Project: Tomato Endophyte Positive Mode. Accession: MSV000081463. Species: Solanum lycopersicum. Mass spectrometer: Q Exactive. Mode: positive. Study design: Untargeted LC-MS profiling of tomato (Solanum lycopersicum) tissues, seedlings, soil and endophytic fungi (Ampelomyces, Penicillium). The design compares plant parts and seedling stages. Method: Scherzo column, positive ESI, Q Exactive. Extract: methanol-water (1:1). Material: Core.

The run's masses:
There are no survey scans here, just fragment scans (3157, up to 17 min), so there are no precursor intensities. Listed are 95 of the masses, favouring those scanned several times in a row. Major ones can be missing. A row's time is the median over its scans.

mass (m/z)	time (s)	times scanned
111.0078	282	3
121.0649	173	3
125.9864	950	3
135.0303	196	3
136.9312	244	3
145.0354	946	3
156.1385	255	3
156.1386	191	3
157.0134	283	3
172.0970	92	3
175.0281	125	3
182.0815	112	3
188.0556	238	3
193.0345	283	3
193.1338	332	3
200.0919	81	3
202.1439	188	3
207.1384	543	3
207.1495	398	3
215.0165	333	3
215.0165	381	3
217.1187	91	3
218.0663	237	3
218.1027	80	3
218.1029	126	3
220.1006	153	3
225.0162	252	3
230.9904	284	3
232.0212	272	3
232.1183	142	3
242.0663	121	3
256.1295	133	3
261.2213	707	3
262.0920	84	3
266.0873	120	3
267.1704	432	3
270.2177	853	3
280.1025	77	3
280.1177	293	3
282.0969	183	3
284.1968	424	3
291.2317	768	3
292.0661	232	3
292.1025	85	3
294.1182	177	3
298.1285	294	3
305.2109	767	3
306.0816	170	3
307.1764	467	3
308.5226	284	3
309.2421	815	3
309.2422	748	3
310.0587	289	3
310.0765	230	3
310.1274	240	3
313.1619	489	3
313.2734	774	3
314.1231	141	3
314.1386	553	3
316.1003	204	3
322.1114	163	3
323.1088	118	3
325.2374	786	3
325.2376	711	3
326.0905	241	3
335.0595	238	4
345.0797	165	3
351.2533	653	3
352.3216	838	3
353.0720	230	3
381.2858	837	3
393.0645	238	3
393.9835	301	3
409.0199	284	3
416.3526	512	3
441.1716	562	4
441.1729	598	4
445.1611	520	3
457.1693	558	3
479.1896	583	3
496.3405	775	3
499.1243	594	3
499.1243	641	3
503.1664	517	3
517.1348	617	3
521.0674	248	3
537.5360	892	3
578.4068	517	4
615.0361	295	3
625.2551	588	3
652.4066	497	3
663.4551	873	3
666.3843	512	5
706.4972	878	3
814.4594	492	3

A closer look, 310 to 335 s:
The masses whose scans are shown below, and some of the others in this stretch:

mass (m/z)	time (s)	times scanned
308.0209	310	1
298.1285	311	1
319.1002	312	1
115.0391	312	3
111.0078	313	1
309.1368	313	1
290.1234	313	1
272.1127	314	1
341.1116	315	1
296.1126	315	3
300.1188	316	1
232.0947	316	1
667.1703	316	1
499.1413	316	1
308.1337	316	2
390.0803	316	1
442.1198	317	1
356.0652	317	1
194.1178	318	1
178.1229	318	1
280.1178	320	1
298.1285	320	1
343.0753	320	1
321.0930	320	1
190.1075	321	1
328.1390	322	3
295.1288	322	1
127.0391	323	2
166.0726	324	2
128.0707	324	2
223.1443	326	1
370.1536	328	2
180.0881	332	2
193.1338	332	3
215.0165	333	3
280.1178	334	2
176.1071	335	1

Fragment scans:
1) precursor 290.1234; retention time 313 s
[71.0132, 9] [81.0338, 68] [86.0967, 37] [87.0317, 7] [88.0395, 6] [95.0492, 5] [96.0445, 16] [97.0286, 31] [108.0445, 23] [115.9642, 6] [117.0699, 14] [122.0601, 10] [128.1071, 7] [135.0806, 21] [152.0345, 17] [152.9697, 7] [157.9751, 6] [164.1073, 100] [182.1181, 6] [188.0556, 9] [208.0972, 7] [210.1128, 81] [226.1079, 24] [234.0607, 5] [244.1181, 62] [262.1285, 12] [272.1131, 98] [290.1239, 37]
Tentative composition C12H20NO7+. Confidence 0.53.
Assigned peaks:
- 290.1239 C12H20NO7+ precursor
- 272.1131 C12H18NO6+ (H2O lost)
- 262.1285 C11H20NO6+ (CO lost)
- 244.1181 C11H18NO5+ (CH2O2 lost)
- 234.0607 C8H12NO7+ (C4H8 lost)
- 226.1079 C11H16NO4+ (CH2O2 + H2O lost)
- 210.1128 C11H16NO3+ (CH4O4 lost)
- 208.0972 C11H14NO3+
- 188.0556 C7H10NO5+ (C5H10O2 lost)
- 182.1181 C10H16NO2+ (C2H4O5 lost)
- 164.1073 C10H14NO+ (C2H6O6 lost)
- 152.0345 C7H6NO3+
- 135.0806 C9H11O+ (C3H9NO6 lost)
- 128.1071 C7H14NO+ (C5H6O6 lost)
- 122.0601 C7H8NO+ (C5H12O6 lost)
- 117.0699 C9H9+
- 108.0445 C6H6NO+ (C6H14O6 lost)
- 97.0286 C5H5O2+ (C7H15NO5 lost)
- 96.0445 C5H6NO+ (C7H14O6 lost)
- 95.0492 C6H7O+ (C6H13NO6 lost)
- 88.0395 C3H6NO2+
- 86.0967 C5H12N+
- 81.0338 C5H5O+
- 71.0132 C3H3O2+

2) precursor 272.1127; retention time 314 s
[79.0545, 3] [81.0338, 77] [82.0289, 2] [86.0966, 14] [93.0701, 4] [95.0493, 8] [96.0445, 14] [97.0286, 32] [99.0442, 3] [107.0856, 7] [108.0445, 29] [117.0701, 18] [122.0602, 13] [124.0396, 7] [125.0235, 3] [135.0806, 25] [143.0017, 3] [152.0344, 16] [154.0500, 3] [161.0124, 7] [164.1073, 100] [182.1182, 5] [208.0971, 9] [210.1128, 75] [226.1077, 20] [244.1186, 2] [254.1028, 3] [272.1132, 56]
Composition C12H18NO6+; not identified further. Confidence 0.92.
Assigned peaks:
- 272.1132 C12H18NO6+ precursor
- 226.1077 C11H16NO4+ (CH2O2 lost)
- 210.1128 C11H16NO3+ (CH2O3 lost)
- 208.0971 C11H14NO3+ (CH2O2 + H2O lost)
- 182.1182 C10H16NO2+ (C2H2O4 lost)
- 164.1073 C10H14NO+ (C2H4O5 lost)
- 152.0344 C7H6NO3+ (C5H12O3 lost)
- 135.0806 C9H11O+ (C3H7NO5 lost)
- 124.0396 C6H6NO2+ (C6H12O4 lost)
- 122.0602 C7H8NO+ (C5H10O5 lost)
- 117.0701 C9H9+ (C3H9NO6 lost)
- 108.0445 C6H6NO+ (C6H12O5 lost)
- 107.0856 C8H11+ (C4H7NO6 lost)
- 97.0286 C5H5O2+ (C7H13NO4 lost)
- 96.0445 C5H6NO+ (C7H12O5 lost)
- 95.0493 C6H7O+ (C6H11NO5 lost)
- 93.0701 C7H9+ (C5H9NO6 lost)
- 86.0966 C5H12N+ (C7H6O6 lost)
- 81.0338 C5H5O+ (C7H13NO5 lost)

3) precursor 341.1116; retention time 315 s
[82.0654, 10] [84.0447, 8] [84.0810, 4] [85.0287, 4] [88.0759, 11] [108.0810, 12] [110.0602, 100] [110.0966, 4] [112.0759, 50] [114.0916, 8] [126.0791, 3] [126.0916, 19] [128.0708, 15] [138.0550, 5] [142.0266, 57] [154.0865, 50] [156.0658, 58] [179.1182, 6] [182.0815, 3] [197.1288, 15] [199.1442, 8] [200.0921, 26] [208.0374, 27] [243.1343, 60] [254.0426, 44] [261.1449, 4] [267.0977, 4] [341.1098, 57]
Mass differences fit H3PO4 to 243.1343, C2H8NO4P to 200.0921. Low-mass fragments fit 156.0658 C7H10NO3+, 154.0865 C8H12NO2+, 138.0550 C7H8NO2+, 128.0708 C6H10NO2+, 126.0916 C7H12NO+, 114.0916 C6H12NO+, 112.0759 C6H10NO+, 110.0602 C6H8NO+, 108.0810 C7H10N+, 88.0759 C4H10NO+, 84.0447 C4H6NO+, 82.0654 C5H8N+.

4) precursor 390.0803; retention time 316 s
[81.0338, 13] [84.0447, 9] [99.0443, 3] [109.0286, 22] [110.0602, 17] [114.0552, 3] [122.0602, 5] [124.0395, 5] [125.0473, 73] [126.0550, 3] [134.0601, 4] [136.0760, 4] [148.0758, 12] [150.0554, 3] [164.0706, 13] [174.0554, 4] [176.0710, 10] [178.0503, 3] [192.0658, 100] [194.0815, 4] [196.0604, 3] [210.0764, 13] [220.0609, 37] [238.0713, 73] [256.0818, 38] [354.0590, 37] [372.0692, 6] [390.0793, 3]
Ion C11H21NO12P+, likely [M+H]+ of C11H20NO12P; structure open. Confidence 0.94.
Assigned peaks:
- 390.0793 C11H21NO12P+ precursor
- 372.0692 C11H19NO11P+ (H2O lost)
- 354.0590 C11H17NO10P+ (2 H2O lost)
- 210.0764 C10H12NO4+
- 194.0815 C10H12NO3+
- 192.0658 C10H10NO3+
- 176.0710 C10H10NO2+
- 164.0706 C9H10NO2+
- 148.0758 C9H10NO+
- 134.0601 C8H8NO+
- 125.0473 C6H7NO2+•
- 124.0395 C6H6NO2+
- 122.0602 C7H8NO+
- 110.0602 C6H8NO+
- 109.0286 C6H5O2+
- 84.0447 C4H6NO+
- 81.0338 C5H5O+
Structure candidates for C11H20NO12P [M+H]+, most likely first:
- O=C(O)CCC(NCC(=O)C(O)C(O)C(O)COP(=O)(O)O)C(=O)O (in silico), p=0.12
- other, p=0.88

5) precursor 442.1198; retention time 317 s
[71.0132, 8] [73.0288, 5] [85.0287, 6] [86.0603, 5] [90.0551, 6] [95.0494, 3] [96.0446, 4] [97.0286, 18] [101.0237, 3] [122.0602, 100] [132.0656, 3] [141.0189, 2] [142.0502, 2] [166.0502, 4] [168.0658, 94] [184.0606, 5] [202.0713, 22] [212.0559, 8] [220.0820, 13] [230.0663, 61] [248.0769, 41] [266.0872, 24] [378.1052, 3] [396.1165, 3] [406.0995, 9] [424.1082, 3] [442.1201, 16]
Tentative composition C15H24NO14+. Confidence 0.57.
Assigned peaks:
- 442.1201 C15H24NO14+ precursor
- 406.0995 C15H20NO12+ (2 H2O lost)
- 266.0872 C9H16NO8+ (C6H8O6 lost)
- 248.0769 C9H14NO7+ (C6H10O7 lost)
- 230.0663 C9H12NO6+
- 220.0820 C8H14NO6+
- 212.0559 C9H10NO5+
- 202.0713 C8H12NO5+
- 184.0606 C8H10NO4+
- 168.0658 C8H10NO3+
- 166.0502 C8H8NO3+
- 122.0602 C7H8NO+
- 97.0286 C5H5O2+
- 90.0551 C3H8NO2+
- 86.0603 C4H8NO+
- 85.0287 C4H5O2+
- 73.0288 C3H5O2+
- 71.0132 C3H3O2+

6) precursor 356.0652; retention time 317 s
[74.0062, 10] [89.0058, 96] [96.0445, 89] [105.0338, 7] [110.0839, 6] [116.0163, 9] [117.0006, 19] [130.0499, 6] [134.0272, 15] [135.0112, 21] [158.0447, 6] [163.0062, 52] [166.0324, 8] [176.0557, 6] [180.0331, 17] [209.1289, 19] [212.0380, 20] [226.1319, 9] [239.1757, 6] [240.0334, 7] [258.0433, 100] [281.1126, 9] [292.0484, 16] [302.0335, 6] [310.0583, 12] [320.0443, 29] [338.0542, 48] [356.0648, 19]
Tentative composition C11H18NO10S+. Confidence 0.55.
Assigned peaks:
- 356.0648 C11H18NO10S+ precursor
- 338.0542 C11H16NO9S+ (H2O lost)
- 320.0443 C11H14NO8S+ (2 H2O lost)
- 302.0335 C11H12NO7S+ (3 H2O lost)
- 292.0484 C10H14NO7S+ (CH2O2 + H2O lost)
- 258.0433 C10H12NO5S+
- 240.0334 C10H10NO4S+
- 212.0380 C9H10NO3S+
- 180.0331 C5H10NO4S+ (C6H8O6 lost)
- 176.0557 C6H10NO5+ (C5H8O5S lost)
- 166.0324 C8H8NOS+
- 163.0062 C5H7O4S+ (C6H11NO6 lost)
- 158.0447 C6H8NO4+ (C5H10O6S lost)
- 135.0112 C4H7O3S+
- 134.0272 C4H8NO2S+
- 130.0499 C5H8NO3+
- 117.0006 C4H5O2S+
- 116.0163 C4H6NOS+
- 105.0338 C7H5O+
- 96.0445 C5H6NO+
- 89.0058 C3H5OS+
- 74.0062 C2H4NS+

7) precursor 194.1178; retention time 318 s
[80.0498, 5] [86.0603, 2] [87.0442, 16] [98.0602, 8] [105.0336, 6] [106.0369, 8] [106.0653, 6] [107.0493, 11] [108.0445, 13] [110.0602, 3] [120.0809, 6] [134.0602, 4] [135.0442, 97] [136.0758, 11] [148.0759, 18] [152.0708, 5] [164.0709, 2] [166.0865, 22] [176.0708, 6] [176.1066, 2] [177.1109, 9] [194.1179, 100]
Ion C11H16NO2+, likely [M+H]+ of C11H15NO2; structure open. Confidence 0.85.
Assigned peaks:
- 194.1179 C11H16NO2+ precursor
- 166.0865 C9H12NO2+ (C2H4 lost)
- 152.0708 C8H10NO2+ (C3H6 lost)
- 148.0759 C9H10NO+ (C2H6O lost)
- 136.0758 C8H10NO+ (C3H6O lost)
- 135.0442 C8H7O2+ (C3H9N lost)
- 120.0809 C8H10N+ (C3H6O2 lost)
- 108.0445 C6H6NO+ (C5H10O lost)
- 107.0493 C7H7O+ (C4H9NO lost)
- 106.0653 C7H8N+ (C4H8O2 lost)
- 105.0336 C7H5O+ (C4H11NO lost)
- 98.0602 C5H8NO+ (C6H8O lost)
- 87.0442 C4H7O2+ (C7H9N lost)
- 80.0498 C5H6N+ (C6H10O2 lost)
Structure candidates, most likely first:
- isoproterenol, CC(C)NCC(O)c1ccc(O)c(O)c1 as [M+H-H2O]+, p=0.05
- 2-phenyl-2-(propylamino)acetic acid, CCCNC(C(=O)O)c1ccccc1 as [M+H]+, p=0.05
- 2-phenyl-2-(propan-2-ylamino)acetic acid, CC(C)NC(C(=O)O)c1ccccc1 as [M+H]+, p=0.03
- other, p=0.87

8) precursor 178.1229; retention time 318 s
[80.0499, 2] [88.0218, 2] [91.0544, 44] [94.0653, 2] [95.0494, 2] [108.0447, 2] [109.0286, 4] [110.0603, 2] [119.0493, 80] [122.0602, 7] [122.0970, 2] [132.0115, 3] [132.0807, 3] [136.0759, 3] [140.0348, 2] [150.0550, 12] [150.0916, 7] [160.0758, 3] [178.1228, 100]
Composition C11H16NO+; not identified further. Confidence 1.00.
Assigned peaks:
- 178.1228 C11H16NO+ precursor
- 150.0916 C9H12NO+ (C2H4 lost)
- 136.0759 C8H10NO+ (C3H6 lost)
- 122.0602 C7H8NO+ (C4H8 lost)
- 119.0493 C8H7O+ (C3H9N lost)
- 91.0544 C7H7+ (C4H9NO lost)

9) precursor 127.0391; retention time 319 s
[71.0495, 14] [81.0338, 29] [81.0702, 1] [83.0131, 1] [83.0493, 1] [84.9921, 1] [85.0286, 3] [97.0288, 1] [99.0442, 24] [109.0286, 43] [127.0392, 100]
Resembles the [M+H]+ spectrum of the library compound (Cc1cc(O)c(C)o1, m/z 113.0597); the precursor differs by +O -H2. Formula C6H6O3, [M+H]+. Most simply CH2 oxidized to a carbonyl, position undetermined. The link is tentative.
Assigned peaks:
- 127.0392 C6H7O3+ precursor
- 109.0286 C6H5O2+ (H2O lost)
- 99.0442 C5H7O2+ (CO lost)
- 85.0286 C4H5O2+ (C2H2O lost)
- 84.9921 C3HO3+ (C3H6 lost)
- 83.0131 C4H3O2+ (C2H4O lost)
- 81.0338 C5H5O+ (CH2O2 lost)
- 71.0495 C4H7O+ (C2O2 lost)

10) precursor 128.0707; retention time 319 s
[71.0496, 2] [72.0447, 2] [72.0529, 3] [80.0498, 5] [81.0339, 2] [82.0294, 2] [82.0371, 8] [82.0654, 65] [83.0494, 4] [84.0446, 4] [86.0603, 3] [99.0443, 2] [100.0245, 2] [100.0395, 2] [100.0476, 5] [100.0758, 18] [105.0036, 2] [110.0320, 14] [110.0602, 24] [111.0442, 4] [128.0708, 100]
Composition C6H10NO2+; not identified further. May be an in-source fragment. Confidence 1.00.
Assigned peaks:
- 128.0708 C6H10NO2+ precursor
- 111.0442 C6H7O2+ (NH3 lost)
- 110.0602 C6H8NO+ (H2O lost)
- 100.0758 C5H10NO+ (CO lost)
- 86.0603 C4H8NO+ (C2H2O lost)
- 84.0446 C4H6NO+ (C2H4O lost)
- 83.0494 C5H7O+ (CH3NO lost)
- 82.0654 C5H8N+ (CH2O2 lost)
- 80.0498 C5H6N+ (CH4O2 lost)

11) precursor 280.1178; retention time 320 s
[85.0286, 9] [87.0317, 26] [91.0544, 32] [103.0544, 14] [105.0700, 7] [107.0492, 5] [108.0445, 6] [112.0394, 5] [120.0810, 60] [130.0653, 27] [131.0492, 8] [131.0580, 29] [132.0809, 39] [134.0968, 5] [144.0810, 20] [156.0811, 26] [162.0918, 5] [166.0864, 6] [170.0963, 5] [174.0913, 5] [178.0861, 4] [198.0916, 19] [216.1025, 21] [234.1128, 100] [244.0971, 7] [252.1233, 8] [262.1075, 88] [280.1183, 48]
Composition C14H18NO5+; not identified further. Confidence 0.99. Likely class: Carboxylic acids and derivatives.
Assigned peaks:
- 280.1183 C14H18NO5+ precursor
- 262.1075 C14H16NO4+ (H2O lost)
- 252.1233 C13H18NO4+ (CO lost)
- 244.0971 C14H14NO3+ (2 H2O lost)
- 234.1128 C13H16NO3+ (CH2O2 lost)
- 216.1025 C13H14NO2+ (CH2O2 + H2O lost)
- 198.0916 C13H12NO+
- 178.0861 C10H12NO2+ (C4H6O3 lost)
- 174.0913 C11H12NO+ (C3H6O4 lost)
- 170.0963 C12H12N+ (C2H6O5 lost)
- 166.0864 C9H12NO2+ (C5H6O3 lost)
- 162.0918 C10H12NO+ (C4H6O4 lost)
- 156.0811 C11H10N+ (C3H8O5 lost)
- 144.0810 C10H10N+ (C4H8O5 lost)
- 134.0968 C9H12N+ (C5H6O5 lost)
- 132.0809 C9H10N+ (C5H8O5 lost)
- 131.0492 C9H7O+ (C5H11NO4 lost)
- 130.0653 C9H8N+ (C5H10O5 lost)
- 120.0810 C8H10N+ (C6H8O5 lost)
- 112.0394 C5H6NO2+ (C9H12O3 lost)
- 108.0445 C6H6NO+ (C8H12O4 lost)
- 107.0492 C7H7O+ (C7H11NO4 lost)
- 105.0700 C8H9+ (C6H9NO5 lost)
- 103.0544 C8H7+ (C6H11NO5 lost)
- 91.0544 C7H7+ (C7H11NO5 lost)
- 85.0286 C4H5O2+ (C10H13NO3 lost)

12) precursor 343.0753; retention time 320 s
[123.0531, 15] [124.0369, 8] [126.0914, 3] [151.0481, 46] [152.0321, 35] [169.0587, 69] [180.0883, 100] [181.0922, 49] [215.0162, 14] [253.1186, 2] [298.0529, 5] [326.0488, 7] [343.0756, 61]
Ion C11H16N2NaO9+, likely [M+Na]+ of C11H16N2O9; structure open. Confidence 0.99. Likely class: Carboxylic acids and derivatives.
Assigned peaks:
- 343.0756 C11H16N2NaO9+ precursor
- 326.0488 C11H13NNaO9+ (NH3 lost)
- 298.0529 C10H13NNaO8+ (CH3NO lost)
- 215.0162 C6H8NaO7+ (C5H8N2O2 lost)
- 169.0587 C5H10N2NaO3+ (C6H6O6 lost)
- 152.0321 C5H7NNaO3+ (C6H9NO6 lost)
- 151.0481 C5H8N2NaO2+ (C6H8O7 lost)
- 124.0369 C4H7NNaO2+
- 123.0531 C4H8N2NaO+

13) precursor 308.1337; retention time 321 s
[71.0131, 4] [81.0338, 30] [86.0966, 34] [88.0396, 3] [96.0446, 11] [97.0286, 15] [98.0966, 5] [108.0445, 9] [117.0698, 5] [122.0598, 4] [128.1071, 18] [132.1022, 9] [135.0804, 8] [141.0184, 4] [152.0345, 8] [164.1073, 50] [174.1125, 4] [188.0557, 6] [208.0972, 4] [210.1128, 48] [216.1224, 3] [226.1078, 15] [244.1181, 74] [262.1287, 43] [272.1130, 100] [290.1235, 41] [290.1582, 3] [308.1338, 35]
Ion C12H22NO8+, likely [M+H]+ of C12H21NO8; structure open. Confidence 0.87. Likely class: Carboxylic acids and derivatives.
Assigned peaks:
- 308.1338 C12H22NO8+ precursor
- 290.1235 C12H20NO7+ (H2O lost)
- 272.1130 C12H18NO6+ (2 H2O lost)
- 262.1287 C11H20NO6+ (CH2O2 lost)
- 244.1181 C11H18NO5+ (CH2O2 + H2O lost)
- 226.1078 C11H16NO4+
- 210.1128 C11H16NO3+
- 188.0557 C7H10NO5+ (C5H12O3 lost)
- 164.1073 C10H14NO+
- 152.0345 C7H6NO3+
- 135.0804 C9H11O+
- 132.1022 C6H14NO2+ (C6H8O6 lost)
- 128.1071 C7H14NO+ (C5H8O7 lost)
- 117.0698 C9H9+
- 108.0445 C6H6NO+
- 98.0966 C6H12N+
- 97.0286 C5H5O2+
- 96.0446 C5H6NO+
- 86.0966 C5H12N+
- 81.0338 C5H5O+
- 71.0131 C3H3O2+
Structure candidates for C12H21NO8 [M+H]+, most likely first:
- CC(C)CC(NC(=O)C(O)C(O)C(O)C(O)C=O)C(=O)O (in silico), p=0.11
- CC(C)CC(NC(=O)C1OC(O)C(O)C(O)C1O)C(=O)O (in silico), p=0.05
- other, p=0.84

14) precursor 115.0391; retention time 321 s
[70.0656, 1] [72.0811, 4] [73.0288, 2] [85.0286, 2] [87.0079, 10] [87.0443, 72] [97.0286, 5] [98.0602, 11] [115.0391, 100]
Composition C5H7O3+; not identified further. Confidence 1.00.
Assigned peaks:
- 115.0391 C5H7O3+ precursor
- 97.0286 C5H5O2+ (H2O lost)
- 87.0443 C4H7O2+ (CO lost)
- 87.0079 C3H3O3+ (C2H4 lost)

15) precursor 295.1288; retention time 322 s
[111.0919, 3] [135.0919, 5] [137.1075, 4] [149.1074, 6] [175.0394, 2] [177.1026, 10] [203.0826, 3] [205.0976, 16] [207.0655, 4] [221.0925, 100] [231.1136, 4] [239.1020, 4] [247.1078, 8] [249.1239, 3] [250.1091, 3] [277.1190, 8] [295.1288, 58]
Composition C14H19N2O5+; not identified further. Confidence 0.96.
Assigned peaks:
- 295.1288 C14H19N2O5+ precursor
- 277.1190 C14H17N2O4+ (H2O lost)
- 247.1078 C13H15N2O3+ (CH4O2 lost)
- 231.1136 C13H15N2O2+ (CH2O2 + H2O lost)
- 221.0925 C11H13N2O3+ (C3H6O2 lost)
- 207.0655 C11H11O4+ (C3H8N2O lost)
- 205.0976 C11H13N2O2+ (C3H6O3 lost)
- 177.1026 C10H13N2O+ (C4H6O4 lost)
- 149.1074 C9H13N2+ (C5H6O5 lost)
- 135.0919 C8H11N2+ (C6H8O5 lost)

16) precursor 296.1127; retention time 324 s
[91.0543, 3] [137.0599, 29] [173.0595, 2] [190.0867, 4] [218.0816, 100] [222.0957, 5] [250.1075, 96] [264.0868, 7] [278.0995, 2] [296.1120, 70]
Ion C14H18NO6+, likely [M+H]+ of C14H17NO6; structure open. Confidence 0.90.
Assigned peaks:
- 296.1120 C14H18NO6+ precursor
- 264.0868 C13H14NO5+ (CH4O lost)
- 250.1075 C13H16NO4+ (CH2O2 lost)
- 218.0816 C12H12NO3+ (C2H6O3 lost)
- 190.0867 C11H12NO2+ (C3H6O4 lost)
- 137.0599 C8H9O2+ (C6H9NO4 lost)

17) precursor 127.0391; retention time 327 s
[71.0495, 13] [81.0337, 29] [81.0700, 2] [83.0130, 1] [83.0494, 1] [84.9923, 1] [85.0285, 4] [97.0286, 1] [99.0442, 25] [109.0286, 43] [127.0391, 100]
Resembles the [M+H]+ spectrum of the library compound (Cc1cc(O)c(C)o1, m/z 113.0597); the precursor differs by +O -H2. Formula C6H6O3, [M+H]+. Probably CH2 oxidized to a carbonyl; the site is not known. The scaffold is a hypothesis.
Assigned peaks:
- 127.0391 C6H7O3+ precursor
- 109.0286 C6H5O2+ (H2O lost)
- 99.0442 C5H7O2+ (CO lost)
- 85.0285 C4H5O2+ (C2H2O lost)
- 84.9923 C3HO3+ (C3H6 lost)
- 83.0130 C4H3O2+ (C2H4O lost)
- 81.0337 C5H5O+ (CH2O2 lost)
- 71.0495 C4H7O+ (C2O2 lost)

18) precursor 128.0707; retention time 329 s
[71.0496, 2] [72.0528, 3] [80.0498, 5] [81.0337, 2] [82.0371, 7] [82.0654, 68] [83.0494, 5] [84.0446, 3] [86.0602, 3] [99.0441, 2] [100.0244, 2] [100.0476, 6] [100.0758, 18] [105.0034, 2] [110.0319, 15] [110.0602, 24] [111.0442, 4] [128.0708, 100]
Composition C6H10NO2+; not identified further. Confidence 1.00.
Assigned peaks:
- 128.0708 C6H10NO2+ precursor
- 111.0442 C6H7O2+ (NH3 lost)
- 110.0602 C6H8NO+ (H2O lost)
- 100.0758 C5H10NO+ (CO lost)
- 86.0602 C4H8NO+ (C2H2O lost)
- 84.0446 C4H6NO+ (C2H4O lost)
- 83.0494 C5H7O+ (CH3NO lost)
- 82.0654 C5H8N+ (CH2O2 lost)
- 80.0498 C5H6N+ (CH4O2 lost)

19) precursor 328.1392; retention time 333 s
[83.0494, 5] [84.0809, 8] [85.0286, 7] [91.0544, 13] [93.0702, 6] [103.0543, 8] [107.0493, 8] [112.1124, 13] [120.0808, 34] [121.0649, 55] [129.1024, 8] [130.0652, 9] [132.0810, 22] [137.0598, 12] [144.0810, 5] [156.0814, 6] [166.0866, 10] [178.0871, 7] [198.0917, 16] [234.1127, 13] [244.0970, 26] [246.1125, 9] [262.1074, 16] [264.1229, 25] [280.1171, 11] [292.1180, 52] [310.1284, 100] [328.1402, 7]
Ion C15H22NO7+, likely [M+H]+ of C15H21NO7; structure open. Confidence 0.97.
Assigned peaks:
- 328.1402 C15H22NO7+ precursor
- 310.1284 C15H20NO6+ (H2O lost)
- 292.1180 C15H18NO5+ (2 H2O lost)
- 264.1229 C14H18NO4+ (CH2O2 + H2O lost)
- 262.1074 C14H16NO4+
- 246.1125 C14H16NO3+
- 244.0970 C14H14NO3+
- 234.1127 C13H16NO3+ (C2H6O4 lost)
- 198.0917 C13H12NO+
- 178.0871 C10H12NO2+ (C5H10O5 lost)
- 166.0866 C9H12NO2+ (C6H10O5 lost)
- 156.0814 C11H10N+
- 144.0810 C10H10N+ (C5H12O7 lost)
- 137.0598 C8H9O2+ (C7H13NO5 lost)
- 132.0810 C9H10N+ (C6H12O7 lost)
- 130.0652 C9H8N+ (C6H14O7 lost)
- 121.0649 C8H9O+
- 120.0808 C8H10N+
- 112.1124 C7H14N+
- 107.0493 C7H7O+
- 103.0543 C8H7+
- 93.0702 C7H9+
- 91.0544 C7H7+
- 85.0286 C4H5O2+
- 84.0809 C5H10N+
- 83.0494 C5H7O+
Structure candidates for C15H21NO7 [M+H]+, most likely first:
- O=CC(NC(Cc1ccccc1)C(=O)O)C(O)C(O)C(O)CO, p=0.17
- other, p=0.83

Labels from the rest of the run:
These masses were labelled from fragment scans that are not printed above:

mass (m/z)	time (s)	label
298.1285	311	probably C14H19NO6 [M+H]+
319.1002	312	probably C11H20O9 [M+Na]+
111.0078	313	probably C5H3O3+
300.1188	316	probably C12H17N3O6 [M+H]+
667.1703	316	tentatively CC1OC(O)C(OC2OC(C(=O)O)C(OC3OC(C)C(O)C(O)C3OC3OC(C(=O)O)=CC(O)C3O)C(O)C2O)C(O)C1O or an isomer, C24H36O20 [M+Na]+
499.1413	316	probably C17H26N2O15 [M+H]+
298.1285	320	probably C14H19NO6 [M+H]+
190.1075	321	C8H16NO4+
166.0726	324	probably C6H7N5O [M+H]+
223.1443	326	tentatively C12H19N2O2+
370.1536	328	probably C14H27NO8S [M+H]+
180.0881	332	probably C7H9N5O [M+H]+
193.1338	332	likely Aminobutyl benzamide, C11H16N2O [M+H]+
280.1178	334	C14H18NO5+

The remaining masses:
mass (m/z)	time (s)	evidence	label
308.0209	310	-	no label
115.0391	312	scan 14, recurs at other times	C5H7O3+ (perhaps background, or a peak's tail)
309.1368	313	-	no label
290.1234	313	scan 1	tentatively C12H20NO7+
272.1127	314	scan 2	C12H18NO6+
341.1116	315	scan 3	no label
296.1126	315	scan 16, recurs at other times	probably C14H17NO6 [M+H]+ (perhaps background, or a peak's tail)
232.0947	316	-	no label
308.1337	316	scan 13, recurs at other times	probably C12H21NO8 [M+H]+ (perhaps background, or a peak's tail)
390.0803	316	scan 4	probably C11H20NO12P [M+H]+
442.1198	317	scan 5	tentatively C15H24NO14+
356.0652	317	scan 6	tentatively C11H18NO10S+
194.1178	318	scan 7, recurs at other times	probably C11H15NO2 [M+H]+ (perhaps background, or a peak's tail)
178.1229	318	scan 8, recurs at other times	C11H16NO+ (perhaps background, or a peak's tail)
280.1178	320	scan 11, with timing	probably [M+H-H2O]+ of the molecule that gives 298.1285 (C14H19NO6)
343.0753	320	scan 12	probably C11H16N2O9 [M+Na]+
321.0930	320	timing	probably [M+H]+ of the molecule that gives 343.0753 (C11H16N2O9)
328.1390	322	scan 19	probably C15H21NO7 [M+H]+
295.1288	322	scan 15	C14H19N2O5+
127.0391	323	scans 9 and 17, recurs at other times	probably C6H6O3 [M+H]+ (perhaps background, or a peak's tail)
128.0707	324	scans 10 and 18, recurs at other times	C6H10NO2+ (perhaps background, or a peak's tail)
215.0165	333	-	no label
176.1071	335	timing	probably [M+H-NH3]+ of the molecule that gives 193.1338 (likely Aminobutyl benzamide)

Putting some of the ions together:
- At 320 s, 2 masses probably come from one molecule, C14H19NO6: 298.1285 [M+H]+ and 280.1178 [M+H-H2O]+.
- At 320 s, 2 masses probably come from one molecule, C11H16N2O9: 343.0753 [M+Na]+ and 321.0930 [M+H]+.
- At 332 s, 2 masses probably come from one molecule, likely Aminobutyl benzamide (C11H16N2O): 193.1338 [M+H]+ and 176.1071 [M+H-NH3]+.